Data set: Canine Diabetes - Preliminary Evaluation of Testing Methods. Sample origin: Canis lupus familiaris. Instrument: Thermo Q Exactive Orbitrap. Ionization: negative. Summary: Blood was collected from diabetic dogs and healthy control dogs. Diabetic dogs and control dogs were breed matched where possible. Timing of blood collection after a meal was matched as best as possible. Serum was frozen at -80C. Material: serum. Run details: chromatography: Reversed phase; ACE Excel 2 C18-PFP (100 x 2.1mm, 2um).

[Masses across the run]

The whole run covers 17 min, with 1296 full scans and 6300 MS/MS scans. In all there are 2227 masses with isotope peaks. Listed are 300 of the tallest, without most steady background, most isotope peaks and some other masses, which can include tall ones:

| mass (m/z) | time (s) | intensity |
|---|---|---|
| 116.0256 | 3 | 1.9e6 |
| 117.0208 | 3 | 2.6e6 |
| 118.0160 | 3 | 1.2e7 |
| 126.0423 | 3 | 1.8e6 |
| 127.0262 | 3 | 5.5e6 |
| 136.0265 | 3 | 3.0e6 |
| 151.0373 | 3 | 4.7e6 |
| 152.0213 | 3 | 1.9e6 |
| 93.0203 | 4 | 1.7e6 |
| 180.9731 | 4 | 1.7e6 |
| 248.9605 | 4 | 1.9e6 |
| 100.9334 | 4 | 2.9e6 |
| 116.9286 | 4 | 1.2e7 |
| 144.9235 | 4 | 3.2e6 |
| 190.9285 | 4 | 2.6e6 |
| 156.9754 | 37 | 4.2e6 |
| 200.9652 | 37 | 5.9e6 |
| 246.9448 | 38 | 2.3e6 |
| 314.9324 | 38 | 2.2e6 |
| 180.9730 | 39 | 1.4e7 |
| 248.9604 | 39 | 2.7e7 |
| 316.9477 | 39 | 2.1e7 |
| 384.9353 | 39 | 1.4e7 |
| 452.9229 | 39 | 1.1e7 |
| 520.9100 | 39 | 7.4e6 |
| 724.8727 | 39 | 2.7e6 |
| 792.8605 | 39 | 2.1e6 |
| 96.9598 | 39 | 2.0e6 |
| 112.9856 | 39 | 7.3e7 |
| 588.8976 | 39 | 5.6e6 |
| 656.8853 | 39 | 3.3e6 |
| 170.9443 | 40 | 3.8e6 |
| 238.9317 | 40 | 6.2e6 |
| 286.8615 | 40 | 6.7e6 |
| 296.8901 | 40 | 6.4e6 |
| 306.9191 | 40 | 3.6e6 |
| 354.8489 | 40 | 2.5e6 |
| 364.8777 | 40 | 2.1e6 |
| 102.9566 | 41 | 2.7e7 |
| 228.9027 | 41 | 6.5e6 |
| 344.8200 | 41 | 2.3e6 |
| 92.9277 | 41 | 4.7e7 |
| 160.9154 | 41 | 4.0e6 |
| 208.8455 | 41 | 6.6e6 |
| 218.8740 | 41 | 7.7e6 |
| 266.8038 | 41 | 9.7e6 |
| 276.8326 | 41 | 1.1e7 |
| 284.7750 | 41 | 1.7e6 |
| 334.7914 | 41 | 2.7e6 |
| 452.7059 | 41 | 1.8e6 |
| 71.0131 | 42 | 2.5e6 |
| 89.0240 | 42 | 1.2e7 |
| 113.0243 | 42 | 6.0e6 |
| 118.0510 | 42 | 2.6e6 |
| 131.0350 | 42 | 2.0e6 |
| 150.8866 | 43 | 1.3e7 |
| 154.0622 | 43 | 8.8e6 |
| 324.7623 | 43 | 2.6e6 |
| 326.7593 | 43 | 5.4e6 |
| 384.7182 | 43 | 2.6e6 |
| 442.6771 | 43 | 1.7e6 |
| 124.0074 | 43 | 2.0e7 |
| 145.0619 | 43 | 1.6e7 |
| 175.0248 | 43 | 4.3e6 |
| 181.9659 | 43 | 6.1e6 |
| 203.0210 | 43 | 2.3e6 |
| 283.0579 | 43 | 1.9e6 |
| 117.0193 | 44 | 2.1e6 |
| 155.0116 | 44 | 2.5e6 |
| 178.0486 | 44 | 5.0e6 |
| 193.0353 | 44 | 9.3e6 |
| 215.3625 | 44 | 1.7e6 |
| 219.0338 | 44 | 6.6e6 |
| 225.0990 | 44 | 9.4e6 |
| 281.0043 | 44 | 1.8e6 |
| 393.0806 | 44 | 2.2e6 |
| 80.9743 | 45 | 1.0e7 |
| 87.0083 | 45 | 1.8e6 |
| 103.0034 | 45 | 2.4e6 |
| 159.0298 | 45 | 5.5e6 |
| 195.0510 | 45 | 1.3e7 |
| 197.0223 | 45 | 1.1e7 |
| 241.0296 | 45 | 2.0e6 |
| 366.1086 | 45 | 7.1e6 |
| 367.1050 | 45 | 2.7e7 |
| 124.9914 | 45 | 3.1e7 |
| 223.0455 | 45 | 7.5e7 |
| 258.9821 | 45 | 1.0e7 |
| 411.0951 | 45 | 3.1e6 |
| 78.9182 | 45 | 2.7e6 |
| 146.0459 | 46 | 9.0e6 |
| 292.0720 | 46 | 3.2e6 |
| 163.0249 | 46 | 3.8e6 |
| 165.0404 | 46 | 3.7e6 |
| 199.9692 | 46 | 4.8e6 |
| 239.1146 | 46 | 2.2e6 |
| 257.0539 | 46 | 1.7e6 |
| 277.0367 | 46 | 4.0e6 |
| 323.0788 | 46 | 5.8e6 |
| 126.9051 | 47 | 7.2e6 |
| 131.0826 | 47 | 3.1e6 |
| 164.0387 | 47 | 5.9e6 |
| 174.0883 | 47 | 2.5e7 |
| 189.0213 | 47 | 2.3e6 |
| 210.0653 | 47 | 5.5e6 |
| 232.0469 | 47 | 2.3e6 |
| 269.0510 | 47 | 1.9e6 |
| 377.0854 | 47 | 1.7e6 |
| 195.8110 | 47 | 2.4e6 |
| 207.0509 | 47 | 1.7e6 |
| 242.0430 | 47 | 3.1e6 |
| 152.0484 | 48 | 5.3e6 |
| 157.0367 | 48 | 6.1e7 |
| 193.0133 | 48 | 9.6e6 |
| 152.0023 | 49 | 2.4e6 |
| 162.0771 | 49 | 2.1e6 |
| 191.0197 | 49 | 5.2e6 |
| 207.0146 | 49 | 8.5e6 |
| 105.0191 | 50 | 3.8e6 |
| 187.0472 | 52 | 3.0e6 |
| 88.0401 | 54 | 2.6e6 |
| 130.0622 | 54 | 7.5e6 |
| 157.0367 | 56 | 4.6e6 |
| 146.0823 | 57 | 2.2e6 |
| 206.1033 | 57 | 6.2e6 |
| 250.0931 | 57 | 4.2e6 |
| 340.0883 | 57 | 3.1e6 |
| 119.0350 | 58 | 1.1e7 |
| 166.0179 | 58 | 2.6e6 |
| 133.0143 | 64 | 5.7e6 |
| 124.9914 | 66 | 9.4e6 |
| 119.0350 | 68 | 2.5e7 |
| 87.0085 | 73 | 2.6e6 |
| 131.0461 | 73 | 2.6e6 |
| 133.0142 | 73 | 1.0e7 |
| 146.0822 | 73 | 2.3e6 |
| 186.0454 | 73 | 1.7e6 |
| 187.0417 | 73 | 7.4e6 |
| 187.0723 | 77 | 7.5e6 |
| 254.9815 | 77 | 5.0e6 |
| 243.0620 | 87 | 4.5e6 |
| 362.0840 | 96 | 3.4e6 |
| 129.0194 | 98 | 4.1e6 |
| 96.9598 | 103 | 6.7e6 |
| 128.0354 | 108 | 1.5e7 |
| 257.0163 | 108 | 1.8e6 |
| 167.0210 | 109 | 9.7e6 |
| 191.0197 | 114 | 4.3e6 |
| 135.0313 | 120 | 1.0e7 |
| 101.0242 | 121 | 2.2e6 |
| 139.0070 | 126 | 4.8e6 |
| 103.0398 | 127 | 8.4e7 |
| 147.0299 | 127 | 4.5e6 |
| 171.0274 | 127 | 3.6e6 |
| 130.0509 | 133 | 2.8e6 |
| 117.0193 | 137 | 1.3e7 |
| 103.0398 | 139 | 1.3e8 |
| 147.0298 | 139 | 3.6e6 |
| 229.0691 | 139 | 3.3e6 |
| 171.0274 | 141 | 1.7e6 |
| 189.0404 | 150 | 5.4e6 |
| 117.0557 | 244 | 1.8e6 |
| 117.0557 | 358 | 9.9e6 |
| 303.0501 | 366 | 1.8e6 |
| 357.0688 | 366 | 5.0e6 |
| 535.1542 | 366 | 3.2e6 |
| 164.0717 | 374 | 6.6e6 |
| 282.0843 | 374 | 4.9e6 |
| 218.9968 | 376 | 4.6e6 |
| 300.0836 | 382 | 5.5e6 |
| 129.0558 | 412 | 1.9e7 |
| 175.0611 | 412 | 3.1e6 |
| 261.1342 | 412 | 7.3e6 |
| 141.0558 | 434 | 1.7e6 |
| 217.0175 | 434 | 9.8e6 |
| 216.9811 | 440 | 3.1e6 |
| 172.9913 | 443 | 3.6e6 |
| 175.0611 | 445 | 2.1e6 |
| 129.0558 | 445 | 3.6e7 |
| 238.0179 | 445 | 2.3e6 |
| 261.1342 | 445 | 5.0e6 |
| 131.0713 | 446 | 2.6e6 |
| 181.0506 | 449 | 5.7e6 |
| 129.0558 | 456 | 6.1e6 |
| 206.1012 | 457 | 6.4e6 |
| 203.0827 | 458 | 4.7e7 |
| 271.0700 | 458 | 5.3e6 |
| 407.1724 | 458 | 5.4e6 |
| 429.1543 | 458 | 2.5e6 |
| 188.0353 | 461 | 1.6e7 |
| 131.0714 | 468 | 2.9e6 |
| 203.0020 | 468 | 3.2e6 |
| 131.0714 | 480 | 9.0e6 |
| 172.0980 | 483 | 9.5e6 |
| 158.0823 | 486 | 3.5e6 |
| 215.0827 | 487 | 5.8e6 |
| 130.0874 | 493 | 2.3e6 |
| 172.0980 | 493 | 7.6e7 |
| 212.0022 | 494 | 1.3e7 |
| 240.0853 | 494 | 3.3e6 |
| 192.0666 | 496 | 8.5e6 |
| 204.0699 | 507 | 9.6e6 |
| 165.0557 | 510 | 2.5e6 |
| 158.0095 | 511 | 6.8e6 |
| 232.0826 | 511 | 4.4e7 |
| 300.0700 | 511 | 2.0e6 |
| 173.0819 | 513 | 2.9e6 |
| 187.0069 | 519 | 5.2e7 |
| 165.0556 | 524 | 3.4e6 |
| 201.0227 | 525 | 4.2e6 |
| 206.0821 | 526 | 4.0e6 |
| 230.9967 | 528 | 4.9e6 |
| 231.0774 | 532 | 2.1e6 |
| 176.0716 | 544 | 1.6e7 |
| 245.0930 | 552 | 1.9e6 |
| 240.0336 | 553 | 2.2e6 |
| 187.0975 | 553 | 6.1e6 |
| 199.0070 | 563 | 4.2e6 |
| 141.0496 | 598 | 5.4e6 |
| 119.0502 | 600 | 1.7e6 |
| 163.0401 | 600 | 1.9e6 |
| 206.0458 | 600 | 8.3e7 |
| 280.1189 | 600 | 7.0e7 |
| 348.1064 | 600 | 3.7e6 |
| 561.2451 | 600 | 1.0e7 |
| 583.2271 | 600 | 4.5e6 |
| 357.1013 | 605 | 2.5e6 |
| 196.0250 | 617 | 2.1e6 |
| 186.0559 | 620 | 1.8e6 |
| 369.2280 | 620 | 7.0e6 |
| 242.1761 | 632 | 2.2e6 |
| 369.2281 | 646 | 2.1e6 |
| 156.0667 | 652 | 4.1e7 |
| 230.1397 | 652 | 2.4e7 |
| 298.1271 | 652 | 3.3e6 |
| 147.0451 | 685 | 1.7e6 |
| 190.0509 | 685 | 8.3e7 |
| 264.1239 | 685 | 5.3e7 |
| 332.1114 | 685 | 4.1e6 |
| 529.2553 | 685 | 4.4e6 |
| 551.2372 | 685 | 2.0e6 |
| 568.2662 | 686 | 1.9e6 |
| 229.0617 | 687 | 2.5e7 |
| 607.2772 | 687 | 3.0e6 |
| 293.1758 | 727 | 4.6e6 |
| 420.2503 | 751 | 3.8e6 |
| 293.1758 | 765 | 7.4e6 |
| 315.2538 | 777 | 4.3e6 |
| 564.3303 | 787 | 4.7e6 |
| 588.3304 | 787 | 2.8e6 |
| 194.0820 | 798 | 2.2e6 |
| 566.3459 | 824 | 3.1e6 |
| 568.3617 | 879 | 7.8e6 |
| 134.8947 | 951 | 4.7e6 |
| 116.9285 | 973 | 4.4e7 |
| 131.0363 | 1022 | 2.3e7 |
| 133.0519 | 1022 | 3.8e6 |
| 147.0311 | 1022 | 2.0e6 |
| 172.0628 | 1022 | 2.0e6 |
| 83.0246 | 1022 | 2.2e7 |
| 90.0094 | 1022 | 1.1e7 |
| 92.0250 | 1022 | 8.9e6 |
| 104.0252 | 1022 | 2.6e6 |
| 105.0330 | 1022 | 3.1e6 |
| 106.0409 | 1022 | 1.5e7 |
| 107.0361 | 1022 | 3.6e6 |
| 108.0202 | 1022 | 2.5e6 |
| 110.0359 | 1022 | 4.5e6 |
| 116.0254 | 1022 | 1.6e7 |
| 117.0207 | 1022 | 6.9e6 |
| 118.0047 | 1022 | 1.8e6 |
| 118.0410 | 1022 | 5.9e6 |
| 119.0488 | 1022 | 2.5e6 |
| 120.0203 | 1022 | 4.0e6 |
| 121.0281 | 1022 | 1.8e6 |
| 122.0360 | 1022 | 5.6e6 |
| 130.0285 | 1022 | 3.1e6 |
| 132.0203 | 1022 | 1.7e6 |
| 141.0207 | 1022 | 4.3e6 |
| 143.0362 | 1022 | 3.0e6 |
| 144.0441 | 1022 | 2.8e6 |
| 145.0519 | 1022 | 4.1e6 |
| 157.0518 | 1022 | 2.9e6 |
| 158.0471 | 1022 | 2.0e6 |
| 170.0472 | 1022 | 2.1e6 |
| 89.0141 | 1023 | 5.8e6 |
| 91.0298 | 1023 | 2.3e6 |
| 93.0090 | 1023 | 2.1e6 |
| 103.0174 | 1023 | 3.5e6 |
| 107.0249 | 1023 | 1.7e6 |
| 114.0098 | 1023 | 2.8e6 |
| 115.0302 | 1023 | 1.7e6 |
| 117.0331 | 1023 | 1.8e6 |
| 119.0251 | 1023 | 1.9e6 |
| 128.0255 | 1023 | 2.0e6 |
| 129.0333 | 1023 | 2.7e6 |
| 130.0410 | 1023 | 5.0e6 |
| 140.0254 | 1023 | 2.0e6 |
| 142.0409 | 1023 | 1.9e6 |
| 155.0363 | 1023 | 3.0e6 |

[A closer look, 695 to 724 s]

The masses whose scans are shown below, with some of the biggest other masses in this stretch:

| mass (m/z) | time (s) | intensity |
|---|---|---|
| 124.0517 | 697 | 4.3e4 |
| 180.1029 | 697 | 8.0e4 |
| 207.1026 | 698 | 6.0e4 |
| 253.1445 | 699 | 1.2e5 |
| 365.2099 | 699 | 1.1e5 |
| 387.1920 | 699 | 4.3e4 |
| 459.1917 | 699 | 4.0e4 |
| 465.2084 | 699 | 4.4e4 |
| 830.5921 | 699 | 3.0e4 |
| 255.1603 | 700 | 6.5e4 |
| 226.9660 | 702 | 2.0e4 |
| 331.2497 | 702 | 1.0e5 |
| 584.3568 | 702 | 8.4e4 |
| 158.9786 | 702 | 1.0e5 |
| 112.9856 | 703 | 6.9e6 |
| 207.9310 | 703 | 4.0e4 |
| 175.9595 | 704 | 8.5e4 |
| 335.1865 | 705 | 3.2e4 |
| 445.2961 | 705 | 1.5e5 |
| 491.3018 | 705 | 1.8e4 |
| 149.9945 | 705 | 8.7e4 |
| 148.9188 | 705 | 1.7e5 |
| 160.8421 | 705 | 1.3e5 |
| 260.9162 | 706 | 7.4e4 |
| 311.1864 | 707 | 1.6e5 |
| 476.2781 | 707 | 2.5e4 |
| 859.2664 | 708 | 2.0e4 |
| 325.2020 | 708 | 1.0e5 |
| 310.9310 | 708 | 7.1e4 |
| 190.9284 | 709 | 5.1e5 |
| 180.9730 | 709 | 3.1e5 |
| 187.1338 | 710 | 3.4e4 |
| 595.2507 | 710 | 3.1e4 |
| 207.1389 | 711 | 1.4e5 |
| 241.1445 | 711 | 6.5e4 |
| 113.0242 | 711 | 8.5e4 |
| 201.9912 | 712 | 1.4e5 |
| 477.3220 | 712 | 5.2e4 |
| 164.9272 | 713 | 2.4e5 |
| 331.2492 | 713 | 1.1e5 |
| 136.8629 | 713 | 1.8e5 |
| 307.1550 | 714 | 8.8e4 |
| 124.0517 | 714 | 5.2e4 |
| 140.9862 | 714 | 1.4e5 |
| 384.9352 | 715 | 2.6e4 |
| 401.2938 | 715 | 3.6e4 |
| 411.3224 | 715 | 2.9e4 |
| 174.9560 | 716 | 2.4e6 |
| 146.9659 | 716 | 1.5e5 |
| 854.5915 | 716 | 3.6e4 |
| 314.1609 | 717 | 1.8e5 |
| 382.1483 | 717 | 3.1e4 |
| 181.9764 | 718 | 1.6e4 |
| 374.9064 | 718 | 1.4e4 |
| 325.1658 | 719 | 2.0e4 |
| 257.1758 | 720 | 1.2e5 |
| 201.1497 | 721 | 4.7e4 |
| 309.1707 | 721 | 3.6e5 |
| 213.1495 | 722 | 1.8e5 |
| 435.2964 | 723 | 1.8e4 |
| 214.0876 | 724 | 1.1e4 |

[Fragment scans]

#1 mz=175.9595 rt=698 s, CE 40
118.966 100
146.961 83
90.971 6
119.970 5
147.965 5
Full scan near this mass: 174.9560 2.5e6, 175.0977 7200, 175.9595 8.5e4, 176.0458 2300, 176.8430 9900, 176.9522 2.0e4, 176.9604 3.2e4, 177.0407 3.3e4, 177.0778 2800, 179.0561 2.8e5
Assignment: Reads as inorganic or metal-containing ion. (p = 0.80)

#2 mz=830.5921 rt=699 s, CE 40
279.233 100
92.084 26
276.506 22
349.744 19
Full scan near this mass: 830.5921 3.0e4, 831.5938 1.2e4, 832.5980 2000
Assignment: Probably PC 36:2, C44H84NO8P, as [M+HCOO]-. (p = 0.82).
Peaks: 279.233 C18H31O2-

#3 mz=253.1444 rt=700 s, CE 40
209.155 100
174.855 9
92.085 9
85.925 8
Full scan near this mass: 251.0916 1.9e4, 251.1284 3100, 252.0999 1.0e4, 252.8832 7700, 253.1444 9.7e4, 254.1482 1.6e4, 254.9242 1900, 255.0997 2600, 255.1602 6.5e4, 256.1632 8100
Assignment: Ion C14H21O4-, likely [M-H]- of C14H22O4; structure open. (p = 0.85).
Ranked candidates for C14H22O4 [M-H]-: 0.12 C=C1C(=O)OC(CCCCCCCC)C1C(=O)O; 0.88 none of these
Peaks: 209.155 C13H21O2- loss of CO2

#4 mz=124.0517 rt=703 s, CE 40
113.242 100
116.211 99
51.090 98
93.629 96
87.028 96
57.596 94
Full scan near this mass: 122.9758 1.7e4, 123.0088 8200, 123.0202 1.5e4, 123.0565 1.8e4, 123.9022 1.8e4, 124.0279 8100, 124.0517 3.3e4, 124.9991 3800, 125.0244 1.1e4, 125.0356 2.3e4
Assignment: Tentative composition C5H6N3O-. A better scan would help confirm this. Some main peaks are unassigned, so the spectrum may be mixed. The spectrum may be mixed.

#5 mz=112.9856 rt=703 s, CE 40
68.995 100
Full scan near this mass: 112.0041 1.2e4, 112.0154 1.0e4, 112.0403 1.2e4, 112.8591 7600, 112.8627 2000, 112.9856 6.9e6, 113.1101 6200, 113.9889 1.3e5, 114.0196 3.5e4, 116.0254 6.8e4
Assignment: Likely Trifluoroacetic acid, O=C(O)C(F)(F)F (C2HF3O2, [M-H]-). (p = 0.81). Likely class: Carboxylic acids and derivatives.
Ranked candidates for C2HF3O2 [M-H]-: 0.81 Trifluoroacetic acid, O=C(O)C(F)(F)F; 0.19 none of these
Peaks: 68.995 CF3- loss of CO2

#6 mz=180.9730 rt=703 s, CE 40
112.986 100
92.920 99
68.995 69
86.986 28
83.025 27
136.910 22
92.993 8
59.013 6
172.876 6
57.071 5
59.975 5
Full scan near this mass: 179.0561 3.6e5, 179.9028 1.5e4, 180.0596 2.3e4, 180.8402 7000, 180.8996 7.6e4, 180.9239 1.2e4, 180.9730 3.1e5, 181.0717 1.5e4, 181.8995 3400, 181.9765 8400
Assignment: Likely Trifluoroacetic acid, O=C(O)C(F)(F)F (C2HF3O2, [M-H+HCOONa]-). (p = 0.75). Likely class: Carboxylic acids and derivatives. Another ion of the same compound would help confirm this.
Peaks: 68.995 CF3-; 86.986 CHFNaO2- loss of C2F2O2; 112.986 C2F3O2- loss of CHNaO2

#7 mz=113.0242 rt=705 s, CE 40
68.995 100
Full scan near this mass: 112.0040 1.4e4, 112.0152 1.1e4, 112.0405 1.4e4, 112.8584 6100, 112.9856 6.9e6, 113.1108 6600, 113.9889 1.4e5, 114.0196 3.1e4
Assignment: Ion C5H5O3-, likely [M-H]- of C5H6O3; structure open. Some main peaks are unassigned, so the spectrum may be mixed. The spectrum may be mixed.

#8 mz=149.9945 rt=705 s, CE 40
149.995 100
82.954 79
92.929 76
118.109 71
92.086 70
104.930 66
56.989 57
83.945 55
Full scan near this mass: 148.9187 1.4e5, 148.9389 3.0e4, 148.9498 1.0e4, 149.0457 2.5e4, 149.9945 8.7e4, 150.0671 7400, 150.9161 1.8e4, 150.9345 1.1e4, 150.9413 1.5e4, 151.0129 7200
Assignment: Reads as inorganic or metal-containing ion. A better scan would help confirm this. (p = 0.78)

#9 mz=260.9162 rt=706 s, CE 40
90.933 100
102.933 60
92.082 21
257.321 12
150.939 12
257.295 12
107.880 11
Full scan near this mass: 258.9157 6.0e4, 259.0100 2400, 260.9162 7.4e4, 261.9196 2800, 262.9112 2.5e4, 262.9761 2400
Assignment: Reads as inorganic or metal-containing ion. (p = 0.80)

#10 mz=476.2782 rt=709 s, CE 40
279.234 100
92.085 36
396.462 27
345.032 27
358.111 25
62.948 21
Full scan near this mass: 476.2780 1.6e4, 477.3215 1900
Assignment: Probably LPE 18:2, C23H44NO7P, as [M-H]-. Some main peaks are unassigned, so the spectrum may be mixed.

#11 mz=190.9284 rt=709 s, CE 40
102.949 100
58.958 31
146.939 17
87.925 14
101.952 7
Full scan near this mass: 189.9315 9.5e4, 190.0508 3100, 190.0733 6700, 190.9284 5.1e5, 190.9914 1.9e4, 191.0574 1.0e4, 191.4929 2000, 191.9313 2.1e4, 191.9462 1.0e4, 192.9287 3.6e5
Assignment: Reads as inorganic or metal-containing ion. (p = 0.80)

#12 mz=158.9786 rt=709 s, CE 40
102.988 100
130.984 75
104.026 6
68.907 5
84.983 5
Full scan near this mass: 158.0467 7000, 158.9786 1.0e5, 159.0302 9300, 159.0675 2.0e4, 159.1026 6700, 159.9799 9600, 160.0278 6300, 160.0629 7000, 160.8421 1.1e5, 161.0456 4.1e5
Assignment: Reads as magnesium adduct ion (MgC3H3O6-). A better scan would help confirm this. (p = 0.84)

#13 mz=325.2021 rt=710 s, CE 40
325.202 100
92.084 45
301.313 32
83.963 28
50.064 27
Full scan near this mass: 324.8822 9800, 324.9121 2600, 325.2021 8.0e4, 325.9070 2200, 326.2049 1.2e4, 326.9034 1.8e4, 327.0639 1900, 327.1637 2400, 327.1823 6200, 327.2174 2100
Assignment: Tentative composition C18H29O5-. Some main peaks are unassigned, so the spectrum may be mixed.

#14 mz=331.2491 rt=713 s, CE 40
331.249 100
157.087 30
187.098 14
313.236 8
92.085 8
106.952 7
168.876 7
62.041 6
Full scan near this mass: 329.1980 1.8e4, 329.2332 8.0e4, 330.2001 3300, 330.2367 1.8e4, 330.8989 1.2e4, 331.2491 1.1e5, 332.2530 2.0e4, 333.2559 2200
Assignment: Tentative composition C18H35O5-. A better scan would help confirm this. (p = 0.86).
Ranked candidates: 0.14 16-hydroxypalmitic acid, O=C(O)CCCCCCCCCCCCCCCO as [M+CH3COO]-; 0.03 Isophloionolic acid, O=C(O)CCCCCCCC(O)C(O)CCCCCCCCO as [M-H]-; 0.83 none of these
Peaks: 157.087 C8H13O3-; 187.098 C9H15O4-; 331.249 C18H35O5- (precursor)

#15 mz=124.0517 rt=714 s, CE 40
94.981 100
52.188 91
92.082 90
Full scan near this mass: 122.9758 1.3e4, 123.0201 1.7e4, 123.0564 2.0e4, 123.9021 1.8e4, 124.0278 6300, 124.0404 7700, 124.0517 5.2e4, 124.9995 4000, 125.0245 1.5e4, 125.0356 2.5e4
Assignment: The ion is C5H6N3O-. A better scan would help confirm this.

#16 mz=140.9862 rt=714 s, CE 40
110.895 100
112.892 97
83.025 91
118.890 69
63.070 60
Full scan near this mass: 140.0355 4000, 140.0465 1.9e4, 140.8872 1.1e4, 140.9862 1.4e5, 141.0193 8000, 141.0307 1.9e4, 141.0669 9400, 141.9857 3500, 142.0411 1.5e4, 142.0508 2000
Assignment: Tentative composition C2H5O5S-. Some main peaks are unassigned, so the spectrum may be mixed.

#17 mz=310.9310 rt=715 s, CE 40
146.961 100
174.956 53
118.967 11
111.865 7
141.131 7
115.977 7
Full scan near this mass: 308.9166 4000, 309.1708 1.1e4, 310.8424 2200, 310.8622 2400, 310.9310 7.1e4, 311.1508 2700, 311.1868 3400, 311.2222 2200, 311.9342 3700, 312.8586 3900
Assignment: Reads as inorganic or metal-containing ion. A better scan would help confirm this. (p = 0.78)

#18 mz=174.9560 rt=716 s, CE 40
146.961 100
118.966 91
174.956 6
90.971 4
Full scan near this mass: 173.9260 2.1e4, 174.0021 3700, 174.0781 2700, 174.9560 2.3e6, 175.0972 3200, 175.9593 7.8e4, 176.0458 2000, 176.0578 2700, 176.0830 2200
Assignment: Reads as calcium adduct ion (CaC3H3O6-). (p = 0.89)

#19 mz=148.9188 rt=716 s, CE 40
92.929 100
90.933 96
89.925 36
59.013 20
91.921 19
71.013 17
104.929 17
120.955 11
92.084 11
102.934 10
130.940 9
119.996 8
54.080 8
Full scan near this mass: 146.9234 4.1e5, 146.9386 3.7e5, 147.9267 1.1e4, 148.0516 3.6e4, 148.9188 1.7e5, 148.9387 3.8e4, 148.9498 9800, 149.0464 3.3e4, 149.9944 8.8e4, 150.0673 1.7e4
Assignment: Reads as inorganic or metal-containing ion. (p = 0.80)

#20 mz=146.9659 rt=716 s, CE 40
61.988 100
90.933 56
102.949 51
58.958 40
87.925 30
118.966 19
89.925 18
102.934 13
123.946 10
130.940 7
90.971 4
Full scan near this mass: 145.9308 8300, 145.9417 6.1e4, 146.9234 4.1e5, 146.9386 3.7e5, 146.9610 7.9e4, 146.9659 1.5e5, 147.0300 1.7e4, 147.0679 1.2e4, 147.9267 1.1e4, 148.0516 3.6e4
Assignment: Reads as inorganic or metal-containing ion. (p = 0.80) The spectrum may be mixed.

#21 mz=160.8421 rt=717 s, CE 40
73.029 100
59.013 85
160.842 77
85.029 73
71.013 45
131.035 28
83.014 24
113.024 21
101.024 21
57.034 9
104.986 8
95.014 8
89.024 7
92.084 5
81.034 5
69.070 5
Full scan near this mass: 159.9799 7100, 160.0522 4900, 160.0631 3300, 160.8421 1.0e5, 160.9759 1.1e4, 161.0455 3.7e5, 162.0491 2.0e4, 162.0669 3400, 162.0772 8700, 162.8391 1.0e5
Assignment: No confident match or formula. The spectrum may be mixed.

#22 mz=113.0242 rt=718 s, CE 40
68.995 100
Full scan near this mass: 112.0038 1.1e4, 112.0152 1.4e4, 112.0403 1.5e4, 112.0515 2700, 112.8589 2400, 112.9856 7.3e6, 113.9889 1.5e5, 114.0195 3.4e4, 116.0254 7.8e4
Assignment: Ion C5H5O3-, likely [M-H]- of C5H6O3; structure open. Some main peaks are unassigned, so the spectrum may be mixed. The spectrum may be mixed.

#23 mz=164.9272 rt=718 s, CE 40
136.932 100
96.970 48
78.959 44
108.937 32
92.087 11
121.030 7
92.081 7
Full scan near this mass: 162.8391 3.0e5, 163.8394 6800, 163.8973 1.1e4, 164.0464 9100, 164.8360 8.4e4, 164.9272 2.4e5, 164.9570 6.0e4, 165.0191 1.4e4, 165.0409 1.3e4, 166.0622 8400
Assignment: Reads as inorganic or metal-containing ion. (p = 0.80)

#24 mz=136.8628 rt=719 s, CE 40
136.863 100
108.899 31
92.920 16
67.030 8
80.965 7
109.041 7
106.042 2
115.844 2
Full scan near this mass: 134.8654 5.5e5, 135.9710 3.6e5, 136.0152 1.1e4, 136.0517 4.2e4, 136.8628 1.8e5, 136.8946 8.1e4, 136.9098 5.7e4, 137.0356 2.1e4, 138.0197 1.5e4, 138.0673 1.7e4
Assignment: Reads as inorganic or metal-containing ion. (p = 0.80) The spectrum may be mixed.

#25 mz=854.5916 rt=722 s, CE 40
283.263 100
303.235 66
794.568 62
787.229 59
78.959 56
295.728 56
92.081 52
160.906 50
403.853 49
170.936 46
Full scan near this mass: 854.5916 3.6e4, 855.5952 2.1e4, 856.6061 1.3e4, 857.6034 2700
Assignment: Probably PC 38:4, C46H84NO8P, as [M+HCOO]-. Some main peaks are unassigned, so the spectrum may be mixed.

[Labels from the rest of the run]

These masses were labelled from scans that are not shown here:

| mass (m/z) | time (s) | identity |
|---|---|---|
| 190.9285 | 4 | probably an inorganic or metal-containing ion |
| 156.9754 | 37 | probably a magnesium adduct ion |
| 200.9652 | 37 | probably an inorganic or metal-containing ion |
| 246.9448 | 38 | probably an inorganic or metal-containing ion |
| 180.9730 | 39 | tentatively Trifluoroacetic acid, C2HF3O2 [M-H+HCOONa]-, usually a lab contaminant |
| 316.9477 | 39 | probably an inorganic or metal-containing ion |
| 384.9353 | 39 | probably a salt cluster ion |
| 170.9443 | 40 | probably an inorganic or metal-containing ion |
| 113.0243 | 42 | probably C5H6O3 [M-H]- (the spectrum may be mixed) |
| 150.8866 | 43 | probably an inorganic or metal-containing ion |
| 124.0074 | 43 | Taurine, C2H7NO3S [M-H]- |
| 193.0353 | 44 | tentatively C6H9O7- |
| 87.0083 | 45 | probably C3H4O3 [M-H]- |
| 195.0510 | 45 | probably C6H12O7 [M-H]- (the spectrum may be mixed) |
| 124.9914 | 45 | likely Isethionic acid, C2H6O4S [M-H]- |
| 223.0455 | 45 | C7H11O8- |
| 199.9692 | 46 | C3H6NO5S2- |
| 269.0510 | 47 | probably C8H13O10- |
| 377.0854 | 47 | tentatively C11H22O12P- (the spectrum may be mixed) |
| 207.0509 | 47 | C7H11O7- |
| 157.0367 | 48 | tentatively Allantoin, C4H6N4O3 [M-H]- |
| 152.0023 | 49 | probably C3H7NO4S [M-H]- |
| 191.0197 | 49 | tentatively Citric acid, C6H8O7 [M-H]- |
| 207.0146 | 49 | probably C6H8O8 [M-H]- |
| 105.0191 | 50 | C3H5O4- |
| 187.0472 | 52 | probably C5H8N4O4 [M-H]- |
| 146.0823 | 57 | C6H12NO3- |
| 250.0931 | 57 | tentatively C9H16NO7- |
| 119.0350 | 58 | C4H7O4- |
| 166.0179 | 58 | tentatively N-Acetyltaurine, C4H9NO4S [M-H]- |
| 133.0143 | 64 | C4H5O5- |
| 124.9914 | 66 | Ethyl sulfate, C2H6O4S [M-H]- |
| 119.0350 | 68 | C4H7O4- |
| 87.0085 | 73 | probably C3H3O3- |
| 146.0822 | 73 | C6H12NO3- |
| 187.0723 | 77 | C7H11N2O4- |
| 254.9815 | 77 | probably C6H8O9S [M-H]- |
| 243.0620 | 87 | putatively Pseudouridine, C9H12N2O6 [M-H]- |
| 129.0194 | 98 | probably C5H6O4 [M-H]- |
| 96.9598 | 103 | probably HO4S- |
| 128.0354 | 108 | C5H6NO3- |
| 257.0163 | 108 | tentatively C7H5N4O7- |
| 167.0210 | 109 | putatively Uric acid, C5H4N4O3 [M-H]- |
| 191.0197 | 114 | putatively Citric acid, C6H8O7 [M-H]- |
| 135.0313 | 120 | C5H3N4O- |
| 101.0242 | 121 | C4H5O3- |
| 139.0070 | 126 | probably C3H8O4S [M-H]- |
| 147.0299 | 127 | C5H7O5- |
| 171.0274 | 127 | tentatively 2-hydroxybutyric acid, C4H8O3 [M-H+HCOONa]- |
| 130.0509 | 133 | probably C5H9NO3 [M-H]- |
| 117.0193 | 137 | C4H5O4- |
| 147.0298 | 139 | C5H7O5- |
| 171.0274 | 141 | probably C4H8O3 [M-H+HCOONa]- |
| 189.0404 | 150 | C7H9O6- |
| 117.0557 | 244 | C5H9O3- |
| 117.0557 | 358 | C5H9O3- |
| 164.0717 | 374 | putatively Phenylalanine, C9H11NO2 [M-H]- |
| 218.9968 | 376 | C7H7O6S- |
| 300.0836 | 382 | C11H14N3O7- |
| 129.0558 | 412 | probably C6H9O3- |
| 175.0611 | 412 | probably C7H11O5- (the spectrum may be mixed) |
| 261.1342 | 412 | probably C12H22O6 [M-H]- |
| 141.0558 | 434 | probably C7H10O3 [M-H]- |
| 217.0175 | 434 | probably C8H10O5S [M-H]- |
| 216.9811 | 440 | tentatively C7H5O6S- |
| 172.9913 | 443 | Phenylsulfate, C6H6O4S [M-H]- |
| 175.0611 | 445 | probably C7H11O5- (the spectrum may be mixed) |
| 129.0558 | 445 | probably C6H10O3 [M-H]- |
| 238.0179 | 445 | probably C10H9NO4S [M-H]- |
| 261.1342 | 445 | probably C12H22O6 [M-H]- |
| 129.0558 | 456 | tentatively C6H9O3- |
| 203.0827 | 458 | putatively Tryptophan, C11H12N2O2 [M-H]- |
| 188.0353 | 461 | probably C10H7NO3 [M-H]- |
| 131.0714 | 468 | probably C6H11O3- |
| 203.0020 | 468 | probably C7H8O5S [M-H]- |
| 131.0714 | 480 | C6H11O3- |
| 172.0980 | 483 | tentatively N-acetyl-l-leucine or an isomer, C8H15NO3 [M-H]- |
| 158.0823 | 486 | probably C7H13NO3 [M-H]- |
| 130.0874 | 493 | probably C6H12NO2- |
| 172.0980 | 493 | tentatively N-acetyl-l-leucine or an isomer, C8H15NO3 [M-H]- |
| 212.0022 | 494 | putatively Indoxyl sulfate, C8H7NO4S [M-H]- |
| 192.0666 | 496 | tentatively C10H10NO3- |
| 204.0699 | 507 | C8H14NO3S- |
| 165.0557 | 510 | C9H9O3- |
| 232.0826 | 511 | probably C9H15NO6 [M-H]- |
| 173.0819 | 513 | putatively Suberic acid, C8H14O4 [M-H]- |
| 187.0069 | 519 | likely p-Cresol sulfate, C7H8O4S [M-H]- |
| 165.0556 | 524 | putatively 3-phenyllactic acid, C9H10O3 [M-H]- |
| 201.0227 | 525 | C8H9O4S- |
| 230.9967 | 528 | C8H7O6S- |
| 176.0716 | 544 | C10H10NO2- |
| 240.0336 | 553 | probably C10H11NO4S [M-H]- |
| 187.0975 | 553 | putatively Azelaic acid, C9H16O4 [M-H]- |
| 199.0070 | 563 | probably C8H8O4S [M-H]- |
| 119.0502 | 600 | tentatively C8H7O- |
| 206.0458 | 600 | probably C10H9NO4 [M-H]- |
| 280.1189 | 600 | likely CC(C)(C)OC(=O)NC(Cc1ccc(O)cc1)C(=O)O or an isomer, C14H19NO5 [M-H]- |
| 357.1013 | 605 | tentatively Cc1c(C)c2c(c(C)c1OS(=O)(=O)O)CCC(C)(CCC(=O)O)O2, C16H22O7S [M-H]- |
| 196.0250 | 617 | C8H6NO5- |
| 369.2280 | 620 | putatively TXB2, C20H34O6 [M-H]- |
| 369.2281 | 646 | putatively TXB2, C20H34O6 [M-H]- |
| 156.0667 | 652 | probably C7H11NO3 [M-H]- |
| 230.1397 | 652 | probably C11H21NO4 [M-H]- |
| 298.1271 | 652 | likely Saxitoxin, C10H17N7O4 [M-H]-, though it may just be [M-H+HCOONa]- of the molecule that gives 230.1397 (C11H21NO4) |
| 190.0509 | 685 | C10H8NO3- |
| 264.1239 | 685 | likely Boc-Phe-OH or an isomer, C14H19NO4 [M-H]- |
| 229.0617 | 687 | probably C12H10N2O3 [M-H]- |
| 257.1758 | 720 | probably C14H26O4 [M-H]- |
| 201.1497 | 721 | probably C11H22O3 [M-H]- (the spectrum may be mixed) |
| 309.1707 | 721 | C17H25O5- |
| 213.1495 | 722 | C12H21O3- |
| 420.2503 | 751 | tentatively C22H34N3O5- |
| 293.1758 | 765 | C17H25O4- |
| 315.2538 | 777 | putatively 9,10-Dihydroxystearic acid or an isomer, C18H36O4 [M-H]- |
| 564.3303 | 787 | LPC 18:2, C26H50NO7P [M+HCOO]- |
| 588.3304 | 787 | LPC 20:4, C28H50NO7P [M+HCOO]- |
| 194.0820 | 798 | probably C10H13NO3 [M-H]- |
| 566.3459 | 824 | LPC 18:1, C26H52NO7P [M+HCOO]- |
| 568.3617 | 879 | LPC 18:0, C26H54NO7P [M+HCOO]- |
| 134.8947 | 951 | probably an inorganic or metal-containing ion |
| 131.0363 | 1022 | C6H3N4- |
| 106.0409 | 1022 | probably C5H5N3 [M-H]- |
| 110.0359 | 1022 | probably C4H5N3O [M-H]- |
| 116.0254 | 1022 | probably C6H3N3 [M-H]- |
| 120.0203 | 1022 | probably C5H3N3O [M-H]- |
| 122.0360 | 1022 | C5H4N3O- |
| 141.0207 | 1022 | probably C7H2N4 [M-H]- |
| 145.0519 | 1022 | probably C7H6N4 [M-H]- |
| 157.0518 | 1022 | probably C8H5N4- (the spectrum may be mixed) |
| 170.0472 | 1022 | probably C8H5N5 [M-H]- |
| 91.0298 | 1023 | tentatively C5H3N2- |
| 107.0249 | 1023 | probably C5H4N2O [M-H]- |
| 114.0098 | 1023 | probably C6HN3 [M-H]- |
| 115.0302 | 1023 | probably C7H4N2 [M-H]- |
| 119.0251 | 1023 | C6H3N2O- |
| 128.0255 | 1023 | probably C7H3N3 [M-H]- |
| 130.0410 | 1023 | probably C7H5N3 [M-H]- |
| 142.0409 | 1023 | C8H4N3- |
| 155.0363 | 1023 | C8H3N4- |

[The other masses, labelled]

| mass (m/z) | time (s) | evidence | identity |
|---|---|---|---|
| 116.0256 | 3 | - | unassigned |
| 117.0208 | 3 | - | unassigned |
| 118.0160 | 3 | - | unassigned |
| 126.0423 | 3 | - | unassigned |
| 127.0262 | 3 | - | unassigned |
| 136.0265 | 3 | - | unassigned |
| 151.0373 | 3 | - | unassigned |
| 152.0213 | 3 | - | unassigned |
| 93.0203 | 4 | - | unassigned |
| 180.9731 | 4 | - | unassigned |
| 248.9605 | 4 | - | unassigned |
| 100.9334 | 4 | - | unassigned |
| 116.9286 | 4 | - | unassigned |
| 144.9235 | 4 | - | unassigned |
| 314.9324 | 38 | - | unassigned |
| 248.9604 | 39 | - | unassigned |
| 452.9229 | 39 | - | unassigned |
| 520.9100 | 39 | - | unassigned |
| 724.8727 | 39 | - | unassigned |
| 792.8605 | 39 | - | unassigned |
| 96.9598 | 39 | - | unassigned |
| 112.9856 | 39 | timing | probably [M-H]- of the molecule that gives 180.9730 (tentatively Trifluoroacetic acid), usually a lab contaminant |
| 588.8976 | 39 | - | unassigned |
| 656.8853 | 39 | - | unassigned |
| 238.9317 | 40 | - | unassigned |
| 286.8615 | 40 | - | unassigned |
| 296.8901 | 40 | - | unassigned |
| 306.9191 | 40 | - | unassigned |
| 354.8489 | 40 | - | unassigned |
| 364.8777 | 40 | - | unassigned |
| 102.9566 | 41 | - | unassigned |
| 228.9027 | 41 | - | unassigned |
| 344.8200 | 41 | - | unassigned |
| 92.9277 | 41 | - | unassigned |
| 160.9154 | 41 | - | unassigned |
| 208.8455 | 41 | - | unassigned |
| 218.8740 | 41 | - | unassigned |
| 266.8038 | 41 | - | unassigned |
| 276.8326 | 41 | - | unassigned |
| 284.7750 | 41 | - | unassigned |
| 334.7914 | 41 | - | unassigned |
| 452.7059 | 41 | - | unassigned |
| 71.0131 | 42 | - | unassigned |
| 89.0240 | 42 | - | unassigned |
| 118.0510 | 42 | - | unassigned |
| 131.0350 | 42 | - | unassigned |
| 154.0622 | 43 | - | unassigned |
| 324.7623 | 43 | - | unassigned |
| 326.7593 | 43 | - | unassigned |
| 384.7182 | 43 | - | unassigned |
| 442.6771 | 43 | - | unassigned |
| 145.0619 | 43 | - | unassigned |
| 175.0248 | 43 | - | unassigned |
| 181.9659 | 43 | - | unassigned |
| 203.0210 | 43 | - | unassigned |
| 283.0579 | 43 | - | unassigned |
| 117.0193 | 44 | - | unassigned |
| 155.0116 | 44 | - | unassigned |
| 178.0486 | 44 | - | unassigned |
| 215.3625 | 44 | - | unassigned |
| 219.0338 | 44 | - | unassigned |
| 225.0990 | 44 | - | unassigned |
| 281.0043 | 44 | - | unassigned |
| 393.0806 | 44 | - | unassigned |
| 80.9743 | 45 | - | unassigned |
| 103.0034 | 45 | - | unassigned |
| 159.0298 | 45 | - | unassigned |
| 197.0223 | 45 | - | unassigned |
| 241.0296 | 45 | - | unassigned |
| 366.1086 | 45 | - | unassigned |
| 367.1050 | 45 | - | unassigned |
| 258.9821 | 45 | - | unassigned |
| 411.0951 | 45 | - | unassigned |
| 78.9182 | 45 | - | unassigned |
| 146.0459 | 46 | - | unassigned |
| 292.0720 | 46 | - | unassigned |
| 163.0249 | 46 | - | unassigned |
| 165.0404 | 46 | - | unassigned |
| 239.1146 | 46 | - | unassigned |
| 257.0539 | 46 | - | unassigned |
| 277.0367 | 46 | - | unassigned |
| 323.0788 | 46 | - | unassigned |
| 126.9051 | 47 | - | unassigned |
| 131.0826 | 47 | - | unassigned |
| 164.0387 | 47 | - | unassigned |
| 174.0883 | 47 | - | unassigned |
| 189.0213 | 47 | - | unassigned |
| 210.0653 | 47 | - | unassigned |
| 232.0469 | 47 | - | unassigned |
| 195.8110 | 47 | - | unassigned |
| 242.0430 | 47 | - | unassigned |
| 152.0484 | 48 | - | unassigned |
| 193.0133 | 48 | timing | probably [M+Cl]- of the molecule that gives 157.0367 (tentatively Allantoin) |
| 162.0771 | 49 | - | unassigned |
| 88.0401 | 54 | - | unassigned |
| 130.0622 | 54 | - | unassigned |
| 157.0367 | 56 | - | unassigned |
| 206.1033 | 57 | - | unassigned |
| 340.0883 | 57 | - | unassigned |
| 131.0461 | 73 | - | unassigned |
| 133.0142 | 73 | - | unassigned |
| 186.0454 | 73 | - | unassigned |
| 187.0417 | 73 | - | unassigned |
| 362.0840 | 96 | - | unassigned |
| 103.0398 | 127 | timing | probably [M-H]- of the molecule that gives 171.0274 (tentatively 2-hydroxybutyric acid) |
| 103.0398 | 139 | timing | probably [M-H]- of the molecule that gives 171.0274 (C4H8O3) |
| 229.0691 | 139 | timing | probably [2M+Na-2H]- of the molecule that gives 171.0274 (C4H8O3) |
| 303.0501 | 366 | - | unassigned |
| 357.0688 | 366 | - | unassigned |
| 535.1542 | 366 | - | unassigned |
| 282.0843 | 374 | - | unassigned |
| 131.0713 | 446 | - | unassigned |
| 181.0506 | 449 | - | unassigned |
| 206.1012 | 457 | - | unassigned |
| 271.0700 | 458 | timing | probably [M-H+HCOONa]- of the molecule that gives 203.0827 (putatively Tryptophan) |
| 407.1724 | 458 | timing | probably [2M-H]- of the molecule that gives 203.0827 (putatively Tryptophan) |
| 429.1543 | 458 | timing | probably [2M+Na-2H]- of the molecule that gives 203.0827 (putatively Tryptophan) |
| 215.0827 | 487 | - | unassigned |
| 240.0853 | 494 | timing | probably [M-H+HCOONa]- of the molecule that gives 172.0980 (tentatively N-acetyl-l-leucine or an isomer) |
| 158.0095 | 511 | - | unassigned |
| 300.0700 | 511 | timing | probably [M-H+HCOONa]- of the molecule that gives 232.0826 (C9H15NO6) |
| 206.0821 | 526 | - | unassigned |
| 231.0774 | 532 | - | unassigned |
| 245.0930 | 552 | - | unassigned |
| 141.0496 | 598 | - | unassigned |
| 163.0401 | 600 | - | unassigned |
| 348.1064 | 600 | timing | probably [M-H+HCOONa]- of the molecule that gives 280.1189 (likely CC(C)(C)OC(=O)NC(Cc1ccc(O)cc1)C(=O)O or an isomer) |
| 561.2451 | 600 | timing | probably [2M-H]- of the molecule that gives 280.1189 (likely CC(C)(C)OC(=O)NC(Cc1ccc(O)cc1)C(=O)O or an isomer) |
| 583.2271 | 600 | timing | probably [2M+Na-2H]- of the molecule that gives 280.1189 (likely CC(C)(C)OC(=O)NC(Cc1ccc(O)cc1)C(=O)O or an isomer) |
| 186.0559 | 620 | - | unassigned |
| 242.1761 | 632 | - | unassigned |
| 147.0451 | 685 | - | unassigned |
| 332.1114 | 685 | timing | probably [M-H+HCOONa]- of the molecule that gives 264.1239 (likely Boc-Phe-OH or an isomer) |
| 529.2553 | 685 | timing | probably [2M-H]- of the molecule that gives 264.1239 (likely Boc-Phe-OH or an isomer) |
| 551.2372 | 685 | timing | probably [2M+Na-2H]- of the molecule that gives 264.1239 (likely Boc-Phe-OH or an isomer) |
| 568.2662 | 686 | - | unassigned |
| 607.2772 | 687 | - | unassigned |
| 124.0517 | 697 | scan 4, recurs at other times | tentatively C5H6N3O- (the spectrum may be mixed) (perhaps background, or a peak's tail) |
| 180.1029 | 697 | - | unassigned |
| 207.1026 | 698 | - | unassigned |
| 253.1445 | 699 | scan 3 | probably C14H22O4 [M-H]- |
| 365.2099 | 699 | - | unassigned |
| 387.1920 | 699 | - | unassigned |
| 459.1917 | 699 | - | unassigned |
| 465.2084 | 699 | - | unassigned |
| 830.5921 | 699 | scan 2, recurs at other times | likely PC 36:2, C44H84NO8P [M+HCOO]- (perhaps background, or a peak's tail) |
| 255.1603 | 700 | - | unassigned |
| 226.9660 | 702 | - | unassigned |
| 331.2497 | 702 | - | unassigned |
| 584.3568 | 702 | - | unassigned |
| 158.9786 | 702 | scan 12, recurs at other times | probably a magnesium adduct ion (perhaps background, or a peak's tail) |
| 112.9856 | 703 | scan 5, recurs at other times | likely Trifluoroacetic acid, C2HF3O2 [M-H]-, usually a lab contaminant (perhaps background, or a peak's tail) |
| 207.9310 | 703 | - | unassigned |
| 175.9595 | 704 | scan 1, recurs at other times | probably an inorganic or metal-containing ion (perhaps background, or a peak's tail) |
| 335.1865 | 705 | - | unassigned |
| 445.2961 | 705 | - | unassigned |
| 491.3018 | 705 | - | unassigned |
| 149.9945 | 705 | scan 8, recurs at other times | probably an inorganic or metal-containing ion (perhaps background, or a peak's tail) |
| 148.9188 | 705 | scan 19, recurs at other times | probably an inorganic or metal-containing ion (perhaps background, or a peak's tail) |
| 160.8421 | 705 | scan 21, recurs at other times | unassigned (perhaps background, or a peak's tail) |
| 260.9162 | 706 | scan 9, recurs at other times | probably an inorganic or metal-containing ion (perhaps background, or a peak's tail) |
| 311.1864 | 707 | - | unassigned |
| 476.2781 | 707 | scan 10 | likely LPE 18:2, C23H44NO7P [M-H]- (the spectrum may be mixed) |
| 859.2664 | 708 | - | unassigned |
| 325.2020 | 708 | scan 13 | tentatively C18H29O5- (the spectrum may be mixed) |
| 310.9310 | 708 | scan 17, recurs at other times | probably an inorganic or metal-containing ion (perhaps background, or a peak's tail) |
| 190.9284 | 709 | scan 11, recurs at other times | probably an inorganic or metal-containing ion (perhaps background, or a peak's tail) |
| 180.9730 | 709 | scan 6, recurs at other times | likely Trifluoroacetic acid, C2HF3O2 [M-H+HCOONa]-, usually a lab contaminant (perhaps background, or a peak's tail) |
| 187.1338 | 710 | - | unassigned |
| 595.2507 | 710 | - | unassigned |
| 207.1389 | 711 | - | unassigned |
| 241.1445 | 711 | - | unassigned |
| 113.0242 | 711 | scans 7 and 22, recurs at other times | probably C5H6O3 [M-H]- (the spectrum may be mixed) (perhaps background, or a peak's tail) |
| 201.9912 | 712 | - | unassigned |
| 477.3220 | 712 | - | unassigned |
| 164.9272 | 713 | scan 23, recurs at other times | probably an inorganic or metal-containing ion (perhaps background, or a peak's tail) |
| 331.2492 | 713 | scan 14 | tentatively C18H35O5- |
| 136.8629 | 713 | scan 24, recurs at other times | probably an inorganic or metal-containing ion (perhaps background, or a peak's tail) |
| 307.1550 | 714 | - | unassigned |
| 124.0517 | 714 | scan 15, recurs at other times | probably C5H6N3O- (perhaps background, or a peak's tail) |
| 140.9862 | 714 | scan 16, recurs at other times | tentatively C2H5O5S- (the spectrum may be mixed) (perhaps background, or a peak's tail) |
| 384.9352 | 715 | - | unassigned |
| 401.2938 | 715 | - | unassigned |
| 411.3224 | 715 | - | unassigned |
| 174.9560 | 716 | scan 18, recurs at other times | probably a calcium adduct ion (perhaps background, or a peak's tail) |
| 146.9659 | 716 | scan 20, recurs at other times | probably an inorganic or metal-containing ion (perhaps background, or a peak's tail) |
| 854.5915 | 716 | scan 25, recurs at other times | likely PC 38:4, C46H84NO8P [M+HCOO]- (the spectrum may be mixed) (perhaps background, or a peak's tail) |
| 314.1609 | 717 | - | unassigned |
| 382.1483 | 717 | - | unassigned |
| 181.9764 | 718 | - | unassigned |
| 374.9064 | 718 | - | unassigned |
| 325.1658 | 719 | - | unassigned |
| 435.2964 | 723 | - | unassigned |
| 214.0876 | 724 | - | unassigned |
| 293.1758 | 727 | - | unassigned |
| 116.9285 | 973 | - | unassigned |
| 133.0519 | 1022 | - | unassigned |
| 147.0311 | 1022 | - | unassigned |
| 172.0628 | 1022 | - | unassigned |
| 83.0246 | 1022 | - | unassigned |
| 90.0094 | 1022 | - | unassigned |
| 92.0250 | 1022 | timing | probably [M-H-H2O]- of the molecule that gives 110.0359 (C4H5N3O) |
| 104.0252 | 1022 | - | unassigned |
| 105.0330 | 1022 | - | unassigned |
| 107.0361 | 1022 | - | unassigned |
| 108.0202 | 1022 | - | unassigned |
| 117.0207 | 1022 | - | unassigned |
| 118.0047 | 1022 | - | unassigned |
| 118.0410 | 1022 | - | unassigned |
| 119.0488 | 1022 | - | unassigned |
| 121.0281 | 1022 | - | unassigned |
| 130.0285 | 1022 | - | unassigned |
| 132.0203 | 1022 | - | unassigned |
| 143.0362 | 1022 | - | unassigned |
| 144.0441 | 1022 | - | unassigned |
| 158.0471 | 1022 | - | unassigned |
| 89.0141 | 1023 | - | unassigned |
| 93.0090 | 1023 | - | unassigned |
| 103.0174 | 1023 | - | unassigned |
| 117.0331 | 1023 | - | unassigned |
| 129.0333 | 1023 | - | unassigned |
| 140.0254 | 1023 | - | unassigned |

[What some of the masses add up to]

- At 39 s, 2 masses probably come from one molecule, tentatively Trifluoroacetic acid (C2HF3O2), usually a lab contaminant: 180.9730 [M-H+HCOONa]- and 112.9856 [M-H]-.
- At 48 s, 2 masses probably come from one molecule, tentatively Allantoin (C4H6N4O3): 157.0367 [M-H]- and 193.0133 [M+Cl]-.
- At 127 s, 2 masses probably come from one molecule, tentatively 2-hydroxybutyric acid (C4H8O3): 171.0274 [M-H+HCOONa]- and 103.0398 [M-H]-.
- At 141 s, 3 masses probably come from one molecule, C4H8O3: 171.0274 [M-H+HCOONa]-, 103.0398 [M-H]- and 229.0691 [2M+Na-2H]-.
- At 458 s, 4 masses probably come from one molecule, putatively Tryptophan (C11H12N2O2): 203.0827 [M-H]-, 271.0700 [M-H+HCOONa]-, 407.1724 [2M-H]- and 429.1543 [2M+Na-2H]-.
- At 493 s, 2 masses probably come from one molecule, tentatively N-acetyl-l-leucine or an isomer (C8H15NO3): 172.0980 [M-H]- and 240.0853 [M-H+HCOONa]-.
- At 511 s, 2 masses probably come from one molecule, C9H15NO6: 232.0826 [M-H]- and 300.0700 [M-H+HCOONa]-.
- At 600 s, 4 masses probably come from one molecule, likely CC(C)(C)OC(=O)NC(Cc1ccc(O)cc1)C(=O)O or an isomer (C14H19NO5): 280.1189 [M-H]-, 348.1064 [M-H+HCOONa]-, 561.2451 [2M-H]- and 583.2271 [2M+Na-2H]-.
- At 685 s, 4 masses probably come from one molecule, likely Boc-Phe-OH or an isomer (C14H19NO4): 264.1239 [M-H]-, 332.1114 [M-H+HCOONa]-, 529.2553 [2M-H]- and 551.2372 [2M+Na-2H]-.
- At 1022 s, 2 masses probably come from one molecule, C4H5N3O: 110.0359 [M-H]- and 92.0250 [M-H-H2O]-.